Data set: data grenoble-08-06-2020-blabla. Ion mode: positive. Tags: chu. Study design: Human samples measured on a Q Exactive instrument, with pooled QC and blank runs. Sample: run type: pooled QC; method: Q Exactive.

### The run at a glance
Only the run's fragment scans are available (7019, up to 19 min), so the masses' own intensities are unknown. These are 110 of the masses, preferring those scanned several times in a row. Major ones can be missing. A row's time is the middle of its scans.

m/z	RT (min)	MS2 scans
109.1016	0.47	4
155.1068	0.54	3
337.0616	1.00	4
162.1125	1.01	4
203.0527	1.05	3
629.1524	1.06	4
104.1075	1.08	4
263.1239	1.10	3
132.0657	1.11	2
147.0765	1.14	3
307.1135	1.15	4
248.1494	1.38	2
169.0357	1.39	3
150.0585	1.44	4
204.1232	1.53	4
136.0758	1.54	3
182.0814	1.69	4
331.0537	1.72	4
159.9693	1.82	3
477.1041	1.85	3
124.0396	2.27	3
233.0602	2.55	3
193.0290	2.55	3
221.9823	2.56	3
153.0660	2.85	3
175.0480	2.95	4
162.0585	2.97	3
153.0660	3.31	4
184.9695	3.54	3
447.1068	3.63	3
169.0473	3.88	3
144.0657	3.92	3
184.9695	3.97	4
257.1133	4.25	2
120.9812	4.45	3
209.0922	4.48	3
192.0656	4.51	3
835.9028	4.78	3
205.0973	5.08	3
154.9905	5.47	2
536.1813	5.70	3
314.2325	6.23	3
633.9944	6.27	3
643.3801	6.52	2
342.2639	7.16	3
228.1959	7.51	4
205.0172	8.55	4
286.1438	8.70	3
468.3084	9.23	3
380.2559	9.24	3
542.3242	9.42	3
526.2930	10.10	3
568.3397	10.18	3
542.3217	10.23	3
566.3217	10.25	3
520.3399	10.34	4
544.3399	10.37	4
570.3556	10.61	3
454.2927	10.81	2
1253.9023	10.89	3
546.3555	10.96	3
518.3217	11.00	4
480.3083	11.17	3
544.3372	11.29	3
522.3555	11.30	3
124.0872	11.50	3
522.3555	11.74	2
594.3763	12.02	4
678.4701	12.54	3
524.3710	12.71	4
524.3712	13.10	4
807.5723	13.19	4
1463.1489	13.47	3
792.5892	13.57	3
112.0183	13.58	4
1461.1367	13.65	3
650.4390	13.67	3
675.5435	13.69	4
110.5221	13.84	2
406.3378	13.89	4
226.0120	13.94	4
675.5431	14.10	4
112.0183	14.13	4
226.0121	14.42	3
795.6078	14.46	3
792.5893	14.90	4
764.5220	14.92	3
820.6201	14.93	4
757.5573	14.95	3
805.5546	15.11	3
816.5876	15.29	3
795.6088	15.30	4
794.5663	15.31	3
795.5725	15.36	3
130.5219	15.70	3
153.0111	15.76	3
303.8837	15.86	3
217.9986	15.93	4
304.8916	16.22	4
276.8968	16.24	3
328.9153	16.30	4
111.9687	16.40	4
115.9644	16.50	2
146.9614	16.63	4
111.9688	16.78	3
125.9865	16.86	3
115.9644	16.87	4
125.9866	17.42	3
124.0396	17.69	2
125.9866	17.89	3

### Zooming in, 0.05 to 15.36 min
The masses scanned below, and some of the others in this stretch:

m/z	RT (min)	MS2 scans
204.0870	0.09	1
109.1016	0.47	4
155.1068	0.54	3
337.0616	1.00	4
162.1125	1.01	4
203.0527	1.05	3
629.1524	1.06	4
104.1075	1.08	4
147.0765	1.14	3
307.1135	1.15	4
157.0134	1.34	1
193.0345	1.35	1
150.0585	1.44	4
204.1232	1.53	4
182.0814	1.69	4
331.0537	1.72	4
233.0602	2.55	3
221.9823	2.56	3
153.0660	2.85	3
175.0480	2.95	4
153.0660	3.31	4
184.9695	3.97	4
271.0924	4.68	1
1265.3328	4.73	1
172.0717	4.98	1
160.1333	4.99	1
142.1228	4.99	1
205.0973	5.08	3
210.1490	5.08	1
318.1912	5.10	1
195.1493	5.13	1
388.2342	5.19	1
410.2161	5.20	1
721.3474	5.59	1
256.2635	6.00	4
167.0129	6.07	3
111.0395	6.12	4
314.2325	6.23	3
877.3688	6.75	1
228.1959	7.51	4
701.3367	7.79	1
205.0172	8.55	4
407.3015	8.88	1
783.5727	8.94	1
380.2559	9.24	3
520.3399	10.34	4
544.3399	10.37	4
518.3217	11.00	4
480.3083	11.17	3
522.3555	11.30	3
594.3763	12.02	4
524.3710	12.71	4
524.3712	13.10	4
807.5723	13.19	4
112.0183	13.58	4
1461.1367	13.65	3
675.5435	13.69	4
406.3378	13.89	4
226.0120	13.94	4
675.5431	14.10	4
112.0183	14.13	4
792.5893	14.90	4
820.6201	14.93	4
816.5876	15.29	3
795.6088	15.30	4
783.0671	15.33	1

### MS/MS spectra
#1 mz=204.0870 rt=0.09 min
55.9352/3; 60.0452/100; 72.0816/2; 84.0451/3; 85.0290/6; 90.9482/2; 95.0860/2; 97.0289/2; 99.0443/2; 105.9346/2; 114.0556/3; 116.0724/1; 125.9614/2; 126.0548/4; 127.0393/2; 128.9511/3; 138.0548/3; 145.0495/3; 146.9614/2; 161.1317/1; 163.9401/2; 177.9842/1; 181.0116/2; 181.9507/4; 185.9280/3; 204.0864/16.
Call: Best ion formula, uncertain: C8H14NO5+. This ion alone may not settle the call.
Assigned peaks:
- 204.0864 C8H14NO5+ precursor
- 85.0290 C4H5O2+
- 60.0452 C2H6NO+

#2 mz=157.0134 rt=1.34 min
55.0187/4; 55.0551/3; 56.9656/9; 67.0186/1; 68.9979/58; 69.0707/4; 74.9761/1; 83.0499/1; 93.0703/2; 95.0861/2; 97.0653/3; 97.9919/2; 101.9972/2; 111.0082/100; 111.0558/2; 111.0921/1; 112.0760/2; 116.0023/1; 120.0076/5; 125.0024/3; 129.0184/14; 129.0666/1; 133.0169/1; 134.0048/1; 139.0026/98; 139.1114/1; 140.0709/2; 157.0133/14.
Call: Composition C6H5O5+; not identified further. Possibly formed in the source.
Assigned peaks:
- 157.0133 C6H5O5+ precursor
- 129.0184 C5H5O4+
- 111.0082 C5H3O3+
- 68.9979 C3HO2+

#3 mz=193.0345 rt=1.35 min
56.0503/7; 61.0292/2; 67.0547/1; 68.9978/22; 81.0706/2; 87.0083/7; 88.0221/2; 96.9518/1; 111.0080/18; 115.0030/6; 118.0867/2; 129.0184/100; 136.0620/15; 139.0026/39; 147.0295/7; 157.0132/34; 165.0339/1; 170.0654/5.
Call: C6H8O7, seen as [M+H]+. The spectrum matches Citric acid, O=C(O)CC(O)(CC(=O)O)C(=O)O (MSI level 2). (Organic acids and derivatives > Carboxylic acids and derivatives).
Assigned peaks:
- 157.0132 C6H5O5+
- 147.0295 C5H7O5+
- 129.0184 C5H5O4+
- 115.0030 C4H3O4+
- 111.0080 C5H3O3+
- 87.0083 C3H3O3+
- 68.9978 C3HO2+

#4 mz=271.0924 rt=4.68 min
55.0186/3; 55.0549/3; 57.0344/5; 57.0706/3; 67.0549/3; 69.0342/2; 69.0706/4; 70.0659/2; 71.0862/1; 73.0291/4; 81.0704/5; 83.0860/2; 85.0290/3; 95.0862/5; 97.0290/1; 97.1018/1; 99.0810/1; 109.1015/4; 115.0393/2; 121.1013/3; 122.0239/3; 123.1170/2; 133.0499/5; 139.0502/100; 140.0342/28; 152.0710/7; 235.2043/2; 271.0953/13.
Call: Likely formula C11H14N2O6 ([M+H]+, ion C11H15N2O6+).
Assigned peaks:
- 271.0953 C11H15N2O6+ precursor
- 152.0710 C8H10NO2+
- 140.0342 C6H6NO3+
- 139.0502 C6H7N2O2+
- 133.0499 C5H9O4+
- 109.1015 C8H13+
- 95.0862 C7H11+
- 81.0704 C6H9+
- 73.0291 C3H5O2+
- 57.0344 C3H5O+

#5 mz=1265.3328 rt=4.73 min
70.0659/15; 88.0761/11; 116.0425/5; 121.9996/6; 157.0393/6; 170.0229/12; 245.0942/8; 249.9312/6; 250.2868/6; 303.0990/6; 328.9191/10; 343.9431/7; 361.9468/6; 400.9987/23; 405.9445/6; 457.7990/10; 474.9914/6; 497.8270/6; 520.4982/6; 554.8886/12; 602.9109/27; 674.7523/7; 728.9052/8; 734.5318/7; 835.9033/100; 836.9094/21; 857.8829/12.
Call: Small ions: 88.0761 C4H10NO+, 70.0659 C4H8N+. Possible markers: 70.0659 (proline immonium).

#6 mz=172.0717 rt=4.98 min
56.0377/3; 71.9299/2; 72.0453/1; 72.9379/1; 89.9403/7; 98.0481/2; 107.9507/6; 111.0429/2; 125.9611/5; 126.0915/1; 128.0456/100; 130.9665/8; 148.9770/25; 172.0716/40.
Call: [M+H]+ of C6H9N3O3: Metronidazole, Cc1ncc([N+](=O)[O-])n1CCO. Class: Azoles.
Ranked candidates for C6H9N3O3 [M+H]+:
- Metronidazole, Cc1ncc([N+](=O)[O-])n1CCO (0.99)
- other (0.01)
Assigned peaks:
- 172.0716 C6H10N3O3+ precursor
- 128.0456 C4H6N3O2+

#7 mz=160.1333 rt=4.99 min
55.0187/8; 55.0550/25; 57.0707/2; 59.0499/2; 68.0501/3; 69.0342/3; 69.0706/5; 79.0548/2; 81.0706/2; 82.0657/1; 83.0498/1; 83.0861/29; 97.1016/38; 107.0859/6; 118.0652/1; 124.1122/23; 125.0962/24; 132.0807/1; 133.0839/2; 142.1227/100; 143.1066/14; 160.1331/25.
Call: [M+H]+, C8H17NO2, CC(C)CC(CN)CC(=O)O, Pregabalin [level 2]. (Carboxylic acids and derivatives).
Assigned peaks:
- 160.1331 C8H18NO2+ precursor
- 143.1066 C8H15O2+
- 142.1227 C8H16NO+
- 125.0962 C8H13O+
- 124.1122 C8H14N+
- 107.0859 C8H11+
- 97.1016 C7H13+
- 83.0861 C6H11+
- 81.0706 C6H9+
- 79.0548 C6H7+
- 69.0706 C5H9+
- 69.0342 C4H5O+
- 68.0501 C4H6N+
- 59.0499 C3H7O+
- 57.0707 C4H9+ (piece *CC(C)C)
- 55.0550 C4H7+
- 55.0187 C3H3O+

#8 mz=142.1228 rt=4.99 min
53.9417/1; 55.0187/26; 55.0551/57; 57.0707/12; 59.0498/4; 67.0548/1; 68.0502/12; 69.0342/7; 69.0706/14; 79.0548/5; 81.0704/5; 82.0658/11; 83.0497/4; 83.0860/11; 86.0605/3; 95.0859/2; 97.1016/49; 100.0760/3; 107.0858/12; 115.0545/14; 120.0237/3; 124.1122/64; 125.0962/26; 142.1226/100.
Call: Appears at about the same time as scan 7, and together they fit one molecule, C8H17NO2, as [M+H]+ there and [M+H-H2O]+ here. The ion is then C8H16NO+.
Assigned peaks:
- 142.1226 C8H16NO+ precursor
- 125.0962 C8H13O+
- 124.1122 C8H14N+
- 107.0858 C8H11+
- 100.0760 C5H10NO+
- 97.1016 C7H13+
- 86.0605 C4H8NO+
- 83.0860 C6H11+
- 83.0497 C5H7O+
- 82.0658 C5H8N+
- 81.0704 C6H9+
- 79.0548 C6H7+
- 69.0706 C5H9+
- 69.0342 C4H5O+
- 68.0502 C4H6N+
- 59.0498 C3H7O+
- 57.0707 C4H9+
- 55.0551 C4H7+
- 55.0187 C3H3O+

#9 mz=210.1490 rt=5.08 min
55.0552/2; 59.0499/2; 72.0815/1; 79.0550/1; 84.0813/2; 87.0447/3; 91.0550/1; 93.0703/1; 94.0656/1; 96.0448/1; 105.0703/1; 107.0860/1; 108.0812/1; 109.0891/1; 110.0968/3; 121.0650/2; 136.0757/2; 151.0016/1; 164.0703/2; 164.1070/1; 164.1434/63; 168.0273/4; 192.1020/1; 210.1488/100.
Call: Composition C12H20NO2+; not identified further.
Assigned peaks:
- 210.1488 C12H20NO2+ precursor
- 164.1434 C11H18N+
- 110.0968 C7H12N+
- 87.0447 C4H7O2+

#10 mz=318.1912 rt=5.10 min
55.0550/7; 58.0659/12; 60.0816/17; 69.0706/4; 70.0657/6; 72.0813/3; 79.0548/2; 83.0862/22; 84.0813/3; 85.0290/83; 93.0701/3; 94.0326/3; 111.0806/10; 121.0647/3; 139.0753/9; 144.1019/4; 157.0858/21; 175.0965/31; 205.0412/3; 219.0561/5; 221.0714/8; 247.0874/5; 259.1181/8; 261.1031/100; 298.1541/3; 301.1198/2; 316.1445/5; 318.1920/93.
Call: Lipid: CAR 8:1;O2 (C15H27NO6, [M+H]+).
Assigned peaks:
- 318.1920 C15H28NO6+ precursor
- 259.1181 C12H19O6+
- 175.0965 C8H15O4+
- 157.0858 C8H13O3+
- 144.1019 C7H14NO2+
- 139.0753 C8H11O2+
- 111.0806 C7H11O+
- 85.0290 C4H5O2+
- 83.0862 C6H11+
- 70.0657 C4H8N+
- 60.0816 C3H10N+
- 58.0659 C3H8N+
- 55.0550 C4H7+

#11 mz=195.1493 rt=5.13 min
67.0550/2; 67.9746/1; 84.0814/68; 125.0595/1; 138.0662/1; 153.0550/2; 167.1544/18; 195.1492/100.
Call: Composition C11H19N2O+; not identified further.
Assigned peaks:
- 195.1492 C11H19N2O+ precursor
- 167.1544 C10H19N2+
- 84.0814 C5H10N+

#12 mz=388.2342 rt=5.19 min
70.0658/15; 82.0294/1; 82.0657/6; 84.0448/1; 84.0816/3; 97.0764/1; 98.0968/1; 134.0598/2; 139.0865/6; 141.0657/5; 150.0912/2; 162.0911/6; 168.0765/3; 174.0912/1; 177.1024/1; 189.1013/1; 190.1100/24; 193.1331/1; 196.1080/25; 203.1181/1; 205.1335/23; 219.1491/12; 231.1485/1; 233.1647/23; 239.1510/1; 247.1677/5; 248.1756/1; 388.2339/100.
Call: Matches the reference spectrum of urapidil. Formula C20H29N5O3, ion [M+H]+, structure COc1ccccc1N1CCN(CCCNc2cc(=O)n(C)c(=O)n2C)CC1. (Organoheterocyclic compounds > Diazinanes).
Assigned peaks:
- 388.2339 C20H30N5O3+ precursor
- 239.1510 C11H19N4O2+
- 233.1647 C12H19N5+•
- 219.1491 C13H19N2O+ (piece *CCN1CCN(c2ccccc2OC)CC1)
- 205.1335 C12H17N2O+ (piece *CN1CCN(c2ccccc2OC)CC1)
- 203.1181 C12H15N2O+
- 196.1080 C9H14N3O2+ (piece *CCCNc1cc(=O)n(C)c(=O)n1C)
- 190.1100 C9H12N5+
- 177.1024 C10H13N2O+
- 174.0912 C11H12NO+
- 168.0765 C7H10N3O2+ (piece *CNc1cc(=O)n(C)c(=O)n1C)
- 162.0911 C10H12NO+
- 150.0912 C9H12NO+
- 141.0657 C6H9N2O2+ (piece *c1cc(=O)n(C)c(=O)n1C)
- 139.0865 C7H11N2O+
- 134.0598 C8H8NO+
- 98.0968 C6H12N+
- 84.0816 C5H10N+
- 84.0448 C4H6NO+
- 82.0657 C5H8N+
- 82.0294 C4H4NO+
- 70.0658 C4H8N+

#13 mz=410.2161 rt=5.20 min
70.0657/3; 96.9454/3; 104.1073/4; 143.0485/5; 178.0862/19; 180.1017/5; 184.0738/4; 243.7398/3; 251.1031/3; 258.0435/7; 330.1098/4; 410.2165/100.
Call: Elutes with scan 12, and the two masses fit one molecule, C20H29N5O3, as [M+H]+ there and [M+Na]+ here. [M+Na]+ of C20H29N5O3: urapidil, COc1ccccc1N1CCN(CCCNc2cc(=O)n(C)c(=O)n2C)CC1. Class: Diazinanes. This ion alone may not settle the call.
Assigned peaks:
- 410.2165 C20H29N5NaO3+ precursor
- 180.1017 C10H14NO2+
- 178.0862 C10H12NO2+
- 143.0485 C8H5N3+•
- 104.1073 C5H14NO+
- 70.0657 C4H8N+

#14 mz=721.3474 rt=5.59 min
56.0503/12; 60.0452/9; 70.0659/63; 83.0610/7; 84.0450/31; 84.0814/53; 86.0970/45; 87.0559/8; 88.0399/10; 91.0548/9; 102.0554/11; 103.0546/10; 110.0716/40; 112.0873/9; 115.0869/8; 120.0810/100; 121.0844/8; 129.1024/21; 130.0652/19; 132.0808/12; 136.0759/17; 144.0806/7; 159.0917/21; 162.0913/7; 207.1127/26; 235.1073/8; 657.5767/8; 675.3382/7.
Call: Small ions: 136.0759 C8H10NO+, 132.0808 C9H10N+, 130.0652 C9H8N+, 129.1024 C6H13N2O+, 120.0810 C8H10N+, 115.0869 C5H11N2O+, 112.0873 C5H10N3+, 110.0716 C5H8N3+, 103.0546 C8H7+, 102.0554 C4H8NO2+, 91.0548 C7H7+, 88.0399 C3H6NO2+, 87.0559 C3H7N2O+, 86.0970 C5H12N+, 84.0814 C5H10N+, 84.0450 C4H6NO+, 83.0610 C4H7N2+, 70.0659 C4H8N+. Possible markers: 136.0759 (tyrosine immonium), 130.0652 (indole methylene), 120.0810 (phenylalanine immonium).

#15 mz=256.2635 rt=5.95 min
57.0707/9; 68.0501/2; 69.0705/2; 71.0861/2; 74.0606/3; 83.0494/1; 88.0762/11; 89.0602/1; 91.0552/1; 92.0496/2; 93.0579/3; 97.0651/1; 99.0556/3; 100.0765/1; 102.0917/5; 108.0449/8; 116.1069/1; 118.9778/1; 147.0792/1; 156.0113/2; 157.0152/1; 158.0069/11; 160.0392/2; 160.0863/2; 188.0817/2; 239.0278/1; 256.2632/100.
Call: Tentatively Palmitamide, CCCCCCCCCCCCCCCC(N)=O or a related isomer (C16H33NO, [M+H]+).
Ranked candidates for C16H33NO [M+H]+:
- Palmitamide, CCCCCCCCCCCCCCCC(N)=O (0.28)
- other (0.72)
Assigned peaks:
- 256.2632 C16H34NO+ precursor
- 116.1069 C6H14NO+
- 102.0917 C5H12NO+
- 100.0765 C5H10NO+
- 97.0651 C6H9O+
- 88.0762 C4H10NO+
- 83.0494 C5H7O+
- 74.0606 C3H8NO+
- 71.0861 C5H11+
- 69.0705 C5H9+
- 68.0501 C4H6N+
- 57.0707 C4H9+

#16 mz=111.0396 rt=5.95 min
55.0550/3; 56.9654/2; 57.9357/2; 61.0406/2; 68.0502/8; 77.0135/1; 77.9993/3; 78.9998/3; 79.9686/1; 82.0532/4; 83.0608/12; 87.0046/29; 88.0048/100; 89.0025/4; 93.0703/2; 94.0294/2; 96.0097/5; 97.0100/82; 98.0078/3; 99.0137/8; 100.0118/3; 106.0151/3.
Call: Unassigned.

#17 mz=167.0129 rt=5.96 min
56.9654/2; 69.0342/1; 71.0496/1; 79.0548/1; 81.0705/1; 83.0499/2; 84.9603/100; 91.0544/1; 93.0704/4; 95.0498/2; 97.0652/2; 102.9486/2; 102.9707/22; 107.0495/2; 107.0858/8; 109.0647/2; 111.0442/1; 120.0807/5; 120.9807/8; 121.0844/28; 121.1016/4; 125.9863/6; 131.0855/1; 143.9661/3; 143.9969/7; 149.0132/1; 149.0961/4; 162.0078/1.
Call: Likely inorganic or metal-containing ion.

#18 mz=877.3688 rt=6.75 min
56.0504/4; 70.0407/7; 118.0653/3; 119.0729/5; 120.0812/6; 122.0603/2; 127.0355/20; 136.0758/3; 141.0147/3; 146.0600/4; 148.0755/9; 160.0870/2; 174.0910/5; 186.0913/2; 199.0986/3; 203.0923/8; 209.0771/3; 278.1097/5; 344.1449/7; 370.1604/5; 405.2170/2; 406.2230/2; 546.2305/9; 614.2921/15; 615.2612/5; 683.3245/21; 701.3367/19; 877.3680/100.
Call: Tentatively CCC(C(C)OC1OC(C(=O)O)C(O)C(O)C1O)n1ncn(-c2ccc(N3CCN(c4ccc(OCC5COC(Cn6cncn6)(c6ccc(F)cc6F)C5)cc4)CC3)cc2)c1=O or a related isomer (C43H50F2N8O10, [M+H]+).
Assigned peaks:
- 877.3680 C43H51F2N8O10+ precursor
- 203.0923 C9H15O5+
- 160.0870 C9H10N3+
- 136.0758 C8H10NO+
- 122.0603 C7H8NO+
- 120.0812 C8H10N+
- 118.0653 C8H8N+
- 56.0504 C3H6N+

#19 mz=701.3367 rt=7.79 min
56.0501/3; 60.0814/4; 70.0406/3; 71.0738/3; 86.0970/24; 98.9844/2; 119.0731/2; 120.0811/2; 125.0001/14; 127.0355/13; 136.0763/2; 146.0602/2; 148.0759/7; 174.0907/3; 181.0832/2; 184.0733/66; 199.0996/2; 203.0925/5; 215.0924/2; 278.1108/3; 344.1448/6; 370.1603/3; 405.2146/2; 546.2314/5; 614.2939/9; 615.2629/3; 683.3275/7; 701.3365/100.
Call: Precursor loses H2O to 683.3275. Small ions: 148.0759 C9H10NO+, 86.0970 C5H12N+, 70.0406 C2H4N3+, 60.0814 C3H10N+. Tentative formulas, best first: C39H46FN4O7+ 0.28. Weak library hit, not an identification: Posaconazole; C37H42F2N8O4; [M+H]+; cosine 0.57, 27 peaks.

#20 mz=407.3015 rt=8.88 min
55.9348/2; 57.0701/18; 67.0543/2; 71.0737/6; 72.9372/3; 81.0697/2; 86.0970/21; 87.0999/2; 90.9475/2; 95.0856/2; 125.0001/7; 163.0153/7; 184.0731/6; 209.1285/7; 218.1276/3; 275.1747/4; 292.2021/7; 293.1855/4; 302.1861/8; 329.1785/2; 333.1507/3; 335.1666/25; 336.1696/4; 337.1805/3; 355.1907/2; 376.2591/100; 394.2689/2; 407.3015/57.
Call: Small ions: 86.0970 C5H12N+, 57.0701 C4H9+.

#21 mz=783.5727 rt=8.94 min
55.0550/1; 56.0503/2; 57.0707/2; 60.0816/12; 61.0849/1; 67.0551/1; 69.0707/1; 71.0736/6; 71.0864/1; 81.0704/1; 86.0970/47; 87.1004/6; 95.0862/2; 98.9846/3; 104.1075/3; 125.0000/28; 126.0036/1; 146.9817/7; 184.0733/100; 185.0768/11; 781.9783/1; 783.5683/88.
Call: Best ion formula, uncertain: C42H82NNaO8P+. The selected precursor is its M+1 isotope peak.

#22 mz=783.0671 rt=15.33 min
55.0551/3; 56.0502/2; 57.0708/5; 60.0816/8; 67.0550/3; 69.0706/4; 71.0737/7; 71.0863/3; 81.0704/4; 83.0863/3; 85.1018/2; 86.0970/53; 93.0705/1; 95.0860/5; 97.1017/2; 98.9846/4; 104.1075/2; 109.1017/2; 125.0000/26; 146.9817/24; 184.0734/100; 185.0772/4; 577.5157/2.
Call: Small ions: 95.0860 C7H11+, 86.0970 C5H12N+.

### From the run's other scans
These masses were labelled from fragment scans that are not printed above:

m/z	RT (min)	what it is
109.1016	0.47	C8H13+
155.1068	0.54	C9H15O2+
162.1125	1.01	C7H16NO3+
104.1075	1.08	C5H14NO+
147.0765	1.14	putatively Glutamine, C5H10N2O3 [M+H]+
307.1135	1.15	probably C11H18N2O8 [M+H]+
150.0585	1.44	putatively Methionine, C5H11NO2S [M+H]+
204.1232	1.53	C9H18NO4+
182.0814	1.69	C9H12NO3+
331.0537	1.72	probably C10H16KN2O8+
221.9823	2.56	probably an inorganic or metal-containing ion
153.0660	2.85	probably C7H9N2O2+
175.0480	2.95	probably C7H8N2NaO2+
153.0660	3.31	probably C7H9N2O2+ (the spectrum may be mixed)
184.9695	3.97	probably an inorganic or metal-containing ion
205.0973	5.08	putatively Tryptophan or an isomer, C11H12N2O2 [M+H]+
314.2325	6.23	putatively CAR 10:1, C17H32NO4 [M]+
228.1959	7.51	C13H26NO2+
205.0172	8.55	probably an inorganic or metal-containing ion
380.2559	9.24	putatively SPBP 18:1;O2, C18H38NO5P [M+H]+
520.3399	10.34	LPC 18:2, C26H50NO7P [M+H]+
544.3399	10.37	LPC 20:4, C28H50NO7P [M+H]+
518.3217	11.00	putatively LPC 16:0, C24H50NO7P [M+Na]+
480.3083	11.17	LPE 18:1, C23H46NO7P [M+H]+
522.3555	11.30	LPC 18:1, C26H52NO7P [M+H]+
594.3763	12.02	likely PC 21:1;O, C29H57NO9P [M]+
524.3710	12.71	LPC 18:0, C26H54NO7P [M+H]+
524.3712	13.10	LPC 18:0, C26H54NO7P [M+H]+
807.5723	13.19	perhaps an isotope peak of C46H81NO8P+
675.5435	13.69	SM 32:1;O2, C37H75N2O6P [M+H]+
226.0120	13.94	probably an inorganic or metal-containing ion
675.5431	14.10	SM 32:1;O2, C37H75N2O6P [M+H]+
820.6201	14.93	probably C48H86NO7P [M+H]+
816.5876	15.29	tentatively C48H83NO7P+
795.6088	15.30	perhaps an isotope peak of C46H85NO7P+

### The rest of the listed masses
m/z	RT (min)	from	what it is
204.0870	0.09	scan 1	tentatively C8H14NO5+
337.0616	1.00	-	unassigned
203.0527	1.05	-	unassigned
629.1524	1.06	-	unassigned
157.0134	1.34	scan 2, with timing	probably [M+H-2H2O]+ of the molecule that gives 193.0345 (putatively Citric acid)
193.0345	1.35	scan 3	putatively Citric acid, C6H8O7 [M+H]+
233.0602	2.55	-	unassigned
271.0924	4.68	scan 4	probably C11H14N2O6 [M+H]+
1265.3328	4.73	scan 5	unassigned
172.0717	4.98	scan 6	Metronidazole, C6H9N3O3 [M+H]+
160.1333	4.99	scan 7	putatively Pregabalin, C8H17NO2 [M+H]+
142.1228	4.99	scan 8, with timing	probably [M+H-H2O]+ of the molecule that gives 160.1333 (putatively Pregabalin)
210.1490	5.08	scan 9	C12H20NO2+
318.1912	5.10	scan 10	CAR 8:1;O2, C15H27NO6 [M+H]+
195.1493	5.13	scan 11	C11H19N2O+
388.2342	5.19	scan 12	putatively urapidil, C20H29N5O3 [M+H]+
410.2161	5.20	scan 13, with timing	probably [M+Na]+ of the molecule that gives 388.2342 (putatively urapidil)
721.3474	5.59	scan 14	unassigned
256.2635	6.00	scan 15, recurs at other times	tentatively Palmitamide or an isomer, C16H33NO [M+H]+, usually a lab contaminant (perhaps background, or a peak's tail)
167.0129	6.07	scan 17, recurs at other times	probably an inorganic or metal-containing ion (perhaps background, or a peak's tail)
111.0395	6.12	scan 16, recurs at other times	unassigned (perhaps background, or a peak's tail)
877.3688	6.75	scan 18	tentatively CCC(C(C)OC1OC(C(=O)O)C(O)C(O)C1O)n1ncn(-c2ccc(N3CCN(c4ccc(OCC5COC(Cn6cncn6)(c6ccc(F)cc6F)C5)cc4)CC3)cc2)c1=O or an isomer, C43H50F2N8O10 [M+H]+
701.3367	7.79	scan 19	unassigned
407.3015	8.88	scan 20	unassigned
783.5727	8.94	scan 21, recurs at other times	perhaps an isotope peak of C42H82NNaO8P+ (perhaps background, or a peak's tail)
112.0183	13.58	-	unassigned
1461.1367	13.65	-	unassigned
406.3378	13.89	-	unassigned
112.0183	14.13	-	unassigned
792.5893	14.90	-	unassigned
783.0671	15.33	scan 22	unassigned

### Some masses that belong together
- At 1.35 min, 2 masses probably come from one molecule, putatively Citric acid (C6H8O7): 193.0345 [M+H]+ and 157.0134 [M+H-2H2O]+.
- At 4.99 min, 2 masses probably come from one molecule, putatively Pregabalin (C8H17NO2): 160.1333 [M+H]+ and 142.1228 [M+H-H2O]+.
- At 5.19 min, 2 masses probably come from one molecule, putatively urapidil (C20H29N5O3): 388.2342 [M+H]+ and 410.2161 [M+Na]+.